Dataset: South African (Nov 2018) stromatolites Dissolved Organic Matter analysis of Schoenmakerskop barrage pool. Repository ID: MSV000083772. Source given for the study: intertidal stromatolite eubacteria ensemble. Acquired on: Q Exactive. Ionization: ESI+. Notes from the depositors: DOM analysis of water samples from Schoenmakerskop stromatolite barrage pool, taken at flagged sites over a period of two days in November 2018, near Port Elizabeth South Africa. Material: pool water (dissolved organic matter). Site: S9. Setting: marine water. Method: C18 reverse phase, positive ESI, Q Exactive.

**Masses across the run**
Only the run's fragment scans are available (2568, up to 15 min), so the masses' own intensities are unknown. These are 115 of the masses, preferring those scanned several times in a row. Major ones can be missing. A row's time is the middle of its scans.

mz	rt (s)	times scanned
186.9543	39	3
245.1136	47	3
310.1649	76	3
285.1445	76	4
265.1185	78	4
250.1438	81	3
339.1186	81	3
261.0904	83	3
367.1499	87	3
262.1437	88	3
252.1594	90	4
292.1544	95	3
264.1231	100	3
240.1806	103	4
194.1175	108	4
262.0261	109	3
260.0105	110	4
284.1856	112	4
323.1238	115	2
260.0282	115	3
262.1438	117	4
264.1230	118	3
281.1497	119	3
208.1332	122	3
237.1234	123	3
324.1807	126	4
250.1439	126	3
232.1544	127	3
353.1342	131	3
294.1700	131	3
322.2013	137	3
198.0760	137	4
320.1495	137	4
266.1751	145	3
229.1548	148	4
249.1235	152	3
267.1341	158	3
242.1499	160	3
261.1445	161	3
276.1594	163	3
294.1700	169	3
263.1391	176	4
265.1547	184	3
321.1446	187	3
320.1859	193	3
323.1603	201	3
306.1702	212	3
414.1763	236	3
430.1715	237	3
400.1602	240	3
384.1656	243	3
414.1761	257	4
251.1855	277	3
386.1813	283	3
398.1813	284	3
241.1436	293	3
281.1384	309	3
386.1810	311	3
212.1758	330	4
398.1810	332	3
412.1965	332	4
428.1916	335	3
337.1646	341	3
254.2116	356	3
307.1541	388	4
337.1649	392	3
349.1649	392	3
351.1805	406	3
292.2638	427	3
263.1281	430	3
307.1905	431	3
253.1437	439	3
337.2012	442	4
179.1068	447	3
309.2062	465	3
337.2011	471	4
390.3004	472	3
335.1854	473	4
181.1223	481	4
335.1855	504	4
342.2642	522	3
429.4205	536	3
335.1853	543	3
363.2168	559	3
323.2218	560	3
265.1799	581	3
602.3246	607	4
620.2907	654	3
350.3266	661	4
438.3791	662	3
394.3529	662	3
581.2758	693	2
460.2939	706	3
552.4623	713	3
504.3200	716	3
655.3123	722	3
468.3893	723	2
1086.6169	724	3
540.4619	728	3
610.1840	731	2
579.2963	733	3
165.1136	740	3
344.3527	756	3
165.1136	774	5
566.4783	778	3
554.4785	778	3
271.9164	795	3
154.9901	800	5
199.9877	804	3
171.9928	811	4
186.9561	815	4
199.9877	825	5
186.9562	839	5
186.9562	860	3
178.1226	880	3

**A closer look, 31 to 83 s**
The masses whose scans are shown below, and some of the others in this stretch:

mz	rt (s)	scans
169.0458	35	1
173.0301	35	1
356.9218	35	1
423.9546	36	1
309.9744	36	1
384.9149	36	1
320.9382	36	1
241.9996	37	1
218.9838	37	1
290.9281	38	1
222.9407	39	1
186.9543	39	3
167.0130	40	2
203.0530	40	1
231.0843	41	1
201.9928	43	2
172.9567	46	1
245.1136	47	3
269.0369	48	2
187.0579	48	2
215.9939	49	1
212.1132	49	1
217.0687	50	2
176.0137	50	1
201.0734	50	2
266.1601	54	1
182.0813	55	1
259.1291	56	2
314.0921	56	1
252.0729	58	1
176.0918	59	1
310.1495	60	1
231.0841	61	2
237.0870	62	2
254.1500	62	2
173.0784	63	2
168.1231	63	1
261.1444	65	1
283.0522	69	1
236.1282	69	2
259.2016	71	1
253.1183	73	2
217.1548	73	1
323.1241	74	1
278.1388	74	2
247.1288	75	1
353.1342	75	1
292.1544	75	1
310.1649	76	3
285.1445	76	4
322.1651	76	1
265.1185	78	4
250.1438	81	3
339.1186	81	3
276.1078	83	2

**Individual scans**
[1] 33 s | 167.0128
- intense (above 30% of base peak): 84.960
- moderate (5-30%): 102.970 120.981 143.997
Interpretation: Reads as inorganic or metal-containing ion. (p = 0.80)

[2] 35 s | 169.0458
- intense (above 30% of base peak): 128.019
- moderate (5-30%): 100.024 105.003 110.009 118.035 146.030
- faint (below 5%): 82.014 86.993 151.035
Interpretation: Likely magnesium adduct ion: MgC5H9N2O3+. (p = 0.93)

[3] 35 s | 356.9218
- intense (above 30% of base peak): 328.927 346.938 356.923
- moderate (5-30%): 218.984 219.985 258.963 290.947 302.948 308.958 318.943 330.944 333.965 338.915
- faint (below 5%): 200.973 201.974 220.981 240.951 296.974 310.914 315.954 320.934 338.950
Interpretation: Reads as inorganic or metal-containing ion. (p = 0.80)

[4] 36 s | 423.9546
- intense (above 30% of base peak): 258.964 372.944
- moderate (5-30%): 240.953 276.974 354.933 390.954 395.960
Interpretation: Reads as inorganic or metal-containing ion. (p = 0.80)

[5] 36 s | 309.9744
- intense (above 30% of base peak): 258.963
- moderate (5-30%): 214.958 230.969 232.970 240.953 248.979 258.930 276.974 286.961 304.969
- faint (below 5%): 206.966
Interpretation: Reads as inorganic or metal-containing ion. (p = 0.80)

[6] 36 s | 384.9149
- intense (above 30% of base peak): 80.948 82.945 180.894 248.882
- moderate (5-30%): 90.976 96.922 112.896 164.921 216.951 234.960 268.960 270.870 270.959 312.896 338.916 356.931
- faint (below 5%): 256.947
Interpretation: Reads as inorganic or metal-containing ion. (p = 0.65)

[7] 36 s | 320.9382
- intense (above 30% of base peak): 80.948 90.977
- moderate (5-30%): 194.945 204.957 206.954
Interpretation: Reads as inorganic or metal-containing ion. (p = 0.65)

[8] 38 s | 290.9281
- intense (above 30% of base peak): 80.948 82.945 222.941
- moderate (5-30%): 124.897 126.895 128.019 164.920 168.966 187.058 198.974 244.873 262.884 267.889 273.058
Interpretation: Reads as inorganic or metal-containing ion. (p = 0.80)

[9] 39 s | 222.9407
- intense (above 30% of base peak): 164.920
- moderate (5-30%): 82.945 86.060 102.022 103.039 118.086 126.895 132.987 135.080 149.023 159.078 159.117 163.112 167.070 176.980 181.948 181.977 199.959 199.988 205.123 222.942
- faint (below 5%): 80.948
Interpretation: Formula: undetermined. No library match.

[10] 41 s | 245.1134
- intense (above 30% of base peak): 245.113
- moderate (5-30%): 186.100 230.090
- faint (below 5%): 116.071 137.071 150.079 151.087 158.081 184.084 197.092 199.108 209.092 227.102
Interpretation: [M+H]+ of C10H16N2O5, probably Palythine, COC1=C(NCC(=O)O)CC(O)(CO)CC1=N. (p = 0.79).
Annotated peaks: 116.071 = C5H10NO2+ | 137.071 = C7H9N2O+ | 151.087 = C8H11N2O+ (loss of C2H6O4) | 158.081 = C7H12NO3+ (loss of C3H5NO2) | 197.092 = C9H13N2O3+ (loss of CH4O2) | 199.108 = C9H15N2O3+ (loss of CH2O2) | 209.092 = C10H13N2O3+ (loss of 2 H2O) | 227.102 = C10H15N2O4+ (loss of H2O) | 230.090 = C9H14N2O5+• | 245.113 = C10H17N2O5+ precursor
Candidates for C10H16N2O5 [M+H]+, with the chance of each: Palythine, COC1=C(NCC(=O)O)CC(O)(CO)CC1=N 79% | something else 21%

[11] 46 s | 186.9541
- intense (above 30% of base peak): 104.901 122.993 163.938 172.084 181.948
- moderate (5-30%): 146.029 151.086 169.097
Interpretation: Reads as inorganic or metal-containing ion. A better scan would help confirm this. (p = 0.78)

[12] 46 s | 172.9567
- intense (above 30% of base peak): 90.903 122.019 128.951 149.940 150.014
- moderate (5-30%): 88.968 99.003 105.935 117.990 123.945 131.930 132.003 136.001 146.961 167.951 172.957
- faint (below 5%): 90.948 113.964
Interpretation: Reads as inorganic or metal-containing ion. (p = 0.80)

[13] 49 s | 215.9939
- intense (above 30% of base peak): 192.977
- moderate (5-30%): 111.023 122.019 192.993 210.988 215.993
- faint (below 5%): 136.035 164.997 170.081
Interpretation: Reads as inorganic or metal-containing ion. A better scan would help confirm this. (p = 0.78)

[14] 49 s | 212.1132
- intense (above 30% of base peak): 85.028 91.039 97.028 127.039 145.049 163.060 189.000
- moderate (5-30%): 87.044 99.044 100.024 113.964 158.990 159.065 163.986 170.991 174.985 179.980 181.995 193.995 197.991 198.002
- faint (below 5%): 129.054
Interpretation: [M+NH4]+ of C7H14O6; probably Methyl beta-galactoside, COC1OC(CO)C(O)C(O)C1O or a near isomer. (p = 0.73).
Annotated peaks: 85.028 = C4H5O2+ | 87.044 = C4H7O2+ | 91.039 = C3H7O3+ | 97.028 = C5H5O2+ | 99.044 = C5H7O2+ | 127.039 = C6H7O3+ | 129.054 = C6H9O3+ | 145.049 = C6H9O4+ | 159.065 = C7H11O4+ (loss of 2 H2O + NH3) | 163.060 = C6H11O5+
Candidates for C7H14O6 [M+NH4]+, with the chance of each: Methyl beta-galactoside, COC1OC(CO)C(O)C(O)C1O 18% | something else 82%

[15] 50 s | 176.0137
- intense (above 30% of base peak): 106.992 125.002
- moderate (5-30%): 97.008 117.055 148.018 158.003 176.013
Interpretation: Neutral losses: H2O to 158.003. Formula: undetermined. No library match.

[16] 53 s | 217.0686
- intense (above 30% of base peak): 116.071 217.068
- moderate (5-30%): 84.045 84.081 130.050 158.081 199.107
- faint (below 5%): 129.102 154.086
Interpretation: Elutes with scan 14, and together they fit one molecule, C7H14O6, as [M+NH4]+ there and [M+Na]+ here. From this scan alone: Small ions: 84.045 C4H6NO+. Formula: undetermined. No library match.

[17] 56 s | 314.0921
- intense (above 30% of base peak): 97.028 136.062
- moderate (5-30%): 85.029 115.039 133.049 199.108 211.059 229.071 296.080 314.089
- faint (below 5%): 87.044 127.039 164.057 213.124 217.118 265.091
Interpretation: [M+H]+ of C11H15N5O4S; a weak lead is 5'-Deoxy-5'-(methylsulfinyl)adenosine, C[S+]([O-])CC1OC(n2cnc3c(N)ncnc32)C(O)C1O or something close to it. (p = 0.60).
Annotated peaks: 85.029 = C4H5O2+ | 87.044 = C4H7O2+ | 97.028 = C5H5O2+ | 115.039 = C5H7O3+ | 127.039 = C6H7O3+ | 133.049 = C5H9O4+ | 136.062 = C5H6N5+ | 164.057 = C6H6N5O+ | 199.108 = C9H15N2O3+ | 314.089 = C11H16N5O4S+ precursor
Candidates for C11H15N5O4S [M+H]+, with the chance of each: 5'-Deoxy-5'-(methylsulfinyl)adenosine, C[S+]([O-])CC1OC(n2cnc3c(N)ncnc32)C(O)C1O 10% | something else 90%

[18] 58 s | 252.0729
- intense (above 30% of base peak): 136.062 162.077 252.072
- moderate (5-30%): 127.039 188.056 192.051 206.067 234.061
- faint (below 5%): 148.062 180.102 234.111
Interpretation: [M+H]+ of C9H9N5O4, probably 2-(9H-purin-6-ylamino)butanedioic acid, O=C(O)CC(Nc1ncnc2[nH]cnc12)C(=O)O. (p = 0.72).
Annotated peaks: 127.039 = C6H7O3+ | 136.062 = C5H6N5+ protonated adenine | 148.062 = C6H6N5+ | 162.077 = C7H8N5+ (loss of C2H2O4) | 188.056 = C8H6N5O+ (loss of CH2O2 + H2O) | 192.051 = C7H6N5O2+ (loss of C2H4O2) | 206.067 = C8H8N5O2+ (loss of CH2O2) | 252.072 = C9H10N5O4+ precursor
Candidates for C9H9N5O4 [M+H]+, with the chance of each: 2-(9H-purin-6-ylamino)butanedioic acid, O=C(O)CC(Nc1ncnc2[nH]cnc12)C(=O)O 72% | something else 28%

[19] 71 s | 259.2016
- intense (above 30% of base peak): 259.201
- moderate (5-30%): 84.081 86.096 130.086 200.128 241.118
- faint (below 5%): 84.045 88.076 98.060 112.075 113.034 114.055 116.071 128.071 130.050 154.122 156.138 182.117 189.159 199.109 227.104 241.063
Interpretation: Best ion formula, uncertain: C13H27N2O3+. (p = 0.82).
Annotated peaks: 84.045 = C4H6NO+ | 84.081 = C5H10N+ | 86.096 = C5H12N+ | 88.076 = C4H10NO+ | 98.060 = C5H8NO+ | 112.075 = C6H10NO+ | 113.034 = C4H5N2O2+ | 114.055 = C5H8NO2+ | 116.071 = C5H10NO2+ | 128.071 = C6H10NO2+ | 130.050 = C5H8NO3+ | 130.086 = C6H12NO2+ | 154.122 = C9H16NO+ | 156.138 = C9H18NO+ | 182.117 = C10H16NO2+ | 189.159 = C9H21N2O2+ (loss of C4H6O) | 200.128 = C10H18NO3+ (loss of C3H9N) | 259.201 = C13H27N2O3+ precursor

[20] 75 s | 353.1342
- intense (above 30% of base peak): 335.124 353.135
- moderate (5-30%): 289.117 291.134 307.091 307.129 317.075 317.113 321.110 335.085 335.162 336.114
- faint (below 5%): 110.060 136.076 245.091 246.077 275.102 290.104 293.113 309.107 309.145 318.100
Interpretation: Best ion formula, uncertain: C16H21N2O7+. (p = 0.85).
Annotated peaks: 110.060 = C6H8NO+ | 136.076 = C8H10NO+ | 245.091 = C13H13N2O3+ | 246.077 = C13H12NO4+ | 275.102 = C14H15N2O4+ (loss of C2H6O3) | 289.117 = C15H17N2O4+ (loss of CH2O2 + H2O) | 291.134 = C15H19N2O4+ (loss of CH2O3) | 293.113 = C14H17N2O5+ (loss of C2H4O2) | 307.129 = C15H19N2O5+ (loss of CH2O2) | 309.107 = C14H17N2O6+ (loss of C2H4O) | 309.145 = C15H21N2O5+ (loss of CO2) | 317.113 = C16H17N2O5+ (loss of 2 H2O) | 335.124 = C16H19N2O6+ (loss of H2O) | 353.135 = C16H21N2O7+ precursor

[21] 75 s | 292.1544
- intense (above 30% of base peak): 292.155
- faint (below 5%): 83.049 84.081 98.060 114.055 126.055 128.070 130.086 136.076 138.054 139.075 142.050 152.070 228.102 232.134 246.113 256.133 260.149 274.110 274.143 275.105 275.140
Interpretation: Best ion formula, uncertain: C16H22NO4+. (p = 0.87).
Annotated peaks: 83.049 = C5H7O+ | 84.081 = C5H10N+ | 98.060 = C5H8NO+ | 114.055 = C5H8NO2+ | 126.055 = C6H8NO2+ | 128.070 = C6H10NO2+ | 130.086 = C6H12NO2+ | 136.076 = C8H10NO+ | 138.054 = C7H8NO2+ | 139.075 = C8H11O2+ | 142.050 = C6H8NO3+ | 152.070 = C8H10NO2+ | 228.102 = C14H14NO2+ | 232.134 = C14H18NO2+ (loss of C2H4O2) | 246.113 = C14H16NO3+ (loss of C2H6O) | 256.133 = C16H18NO2+ (loss of 2 H2O) | 274.143 = C16H20NO3+ (loss of H2O) | 292.155 = C16H22NO4+ precursor

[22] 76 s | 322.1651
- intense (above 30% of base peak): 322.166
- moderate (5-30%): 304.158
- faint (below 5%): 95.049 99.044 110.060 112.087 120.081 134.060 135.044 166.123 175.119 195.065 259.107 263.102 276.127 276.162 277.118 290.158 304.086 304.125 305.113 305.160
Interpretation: Best ion formula, uncertain: C17H24NO5+.

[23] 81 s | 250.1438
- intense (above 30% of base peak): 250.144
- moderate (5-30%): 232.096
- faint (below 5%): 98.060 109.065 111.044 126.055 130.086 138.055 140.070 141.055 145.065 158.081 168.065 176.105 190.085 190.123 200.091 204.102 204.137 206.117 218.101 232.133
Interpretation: Ion formula C14H20NO3+; adduct and structure open. (p = 1.00).
Annotated peaks: 98.060 = C5H8NO+ | 109.065 = C7H9O+ | 111.044 = C6H7O2+ | 126.055 = C6H8NO2+ | 130.086 = C6H12NO2+ | 138.055 = C7H8NO2+ | 140.070 = C7H10NO2+ | 141.055 = C7H9O3+ | 145.065 = C10H9O+ | 158.081 = C7H12NO3+ (loss of C7H8) | 168.065 = C8H10NO3+ (loss of C6H10) | 190.123 = C12H16NO+ (loss of C2H4O2) | 204.102 = C12H14NO2+ (loss of C2H6O) | 204.137 = C13H18NO+ (loss of CH2O2) | 206.117 = C12H16NO2+ (loss of C2H4O) | 232.133 = C14H18NO2+ (loss of H2O) | 250.144 = C14H20NO3+ precursor

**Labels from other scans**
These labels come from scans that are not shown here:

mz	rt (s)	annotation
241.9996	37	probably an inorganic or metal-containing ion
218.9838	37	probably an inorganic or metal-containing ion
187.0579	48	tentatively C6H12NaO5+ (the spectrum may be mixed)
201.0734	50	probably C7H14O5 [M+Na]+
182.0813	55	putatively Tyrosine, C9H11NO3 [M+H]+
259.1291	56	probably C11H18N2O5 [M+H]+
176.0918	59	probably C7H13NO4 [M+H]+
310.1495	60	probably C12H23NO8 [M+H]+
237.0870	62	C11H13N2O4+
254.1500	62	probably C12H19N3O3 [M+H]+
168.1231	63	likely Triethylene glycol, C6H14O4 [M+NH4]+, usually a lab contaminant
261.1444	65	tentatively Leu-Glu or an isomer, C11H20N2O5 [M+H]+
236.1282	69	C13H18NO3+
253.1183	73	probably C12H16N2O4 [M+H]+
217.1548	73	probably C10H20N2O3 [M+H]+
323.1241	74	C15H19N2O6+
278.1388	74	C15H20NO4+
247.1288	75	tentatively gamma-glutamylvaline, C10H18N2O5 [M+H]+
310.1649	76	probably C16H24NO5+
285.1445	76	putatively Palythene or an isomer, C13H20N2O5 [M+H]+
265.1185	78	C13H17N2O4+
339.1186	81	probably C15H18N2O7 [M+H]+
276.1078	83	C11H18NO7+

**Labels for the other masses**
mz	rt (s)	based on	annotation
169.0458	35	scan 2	probably a magnesium adduct ion
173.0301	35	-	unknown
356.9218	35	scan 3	probably an inorganic or metal-containing ion
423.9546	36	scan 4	probably an inorganic or metal-containing ion
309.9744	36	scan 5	probably an inorganic or metal-containing ion
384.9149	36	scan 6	probably an inorganic or metal-containing ion
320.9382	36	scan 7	probably an inorganic or metal-containing ion
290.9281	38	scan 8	probably an inorganic or metal-containing ion
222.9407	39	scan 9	unknown
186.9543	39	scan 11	probably an inorganic or metal-containing ion
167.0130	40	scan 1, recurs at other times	probably an inorganic or metal-containing ion (perhaps background, or a peak's tail)
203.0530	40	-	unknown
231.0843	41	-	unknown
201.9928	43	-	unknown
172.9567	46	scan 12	probably an inorganic or metal-containing ion
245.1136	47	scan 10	likely Palythine, C10H16N2O5 [M+H]+
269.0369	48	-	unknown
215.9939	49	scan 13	probably an inorganic or metal-containing ion
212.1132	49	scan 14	likely Methyl beta-galactoside or an isomer, C7H14O6 [M+NH4]+
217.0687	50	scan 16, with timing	probably [M+Na]+ of the molecule that gives 212.1132 (likely Methyl beta-galactoside or an isomer)
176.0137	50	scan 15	unknown
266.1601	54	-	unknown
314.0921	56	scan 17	tentatively 5'-Deoxy-5'-(methylsulfinyl)adenosine or an isomer, C11H15N5O4S [M+H]+
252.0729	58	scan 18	likely 2-(9H-purin-6-ylamino)butanedioic acid, C9H9N5O4 [M+H]+
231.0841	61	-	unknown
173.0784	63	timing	probably [M+Na]+ of the molecule that gives 168.1231 (likely Triethylene glycol), usually a lab contaminant
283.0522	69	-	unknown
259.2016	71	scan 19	tentatively C13H27N2O3+
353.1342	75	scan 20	tentatively C16H21N2O7+
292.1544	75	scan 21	tentatively C16H22NO4+
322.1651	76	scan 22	tentatively C17H24NO5+
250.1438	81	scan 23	C14H20NO3+

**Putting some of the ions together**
- At 49 s, 2 masses probably come from one molecule, likely Methyl beta-galactoside or an isomer (C7H14O6): 212.1132 [M+NH4]+ and 217.0687 [M+Na]+.
- At 63 s, 2 masses probably come from one molecule, likely Triethylene glycol (C6H14O4), usually a lab contaminant: 168.1231 [M+NH4]+ and 173.0784 [M+Na]+.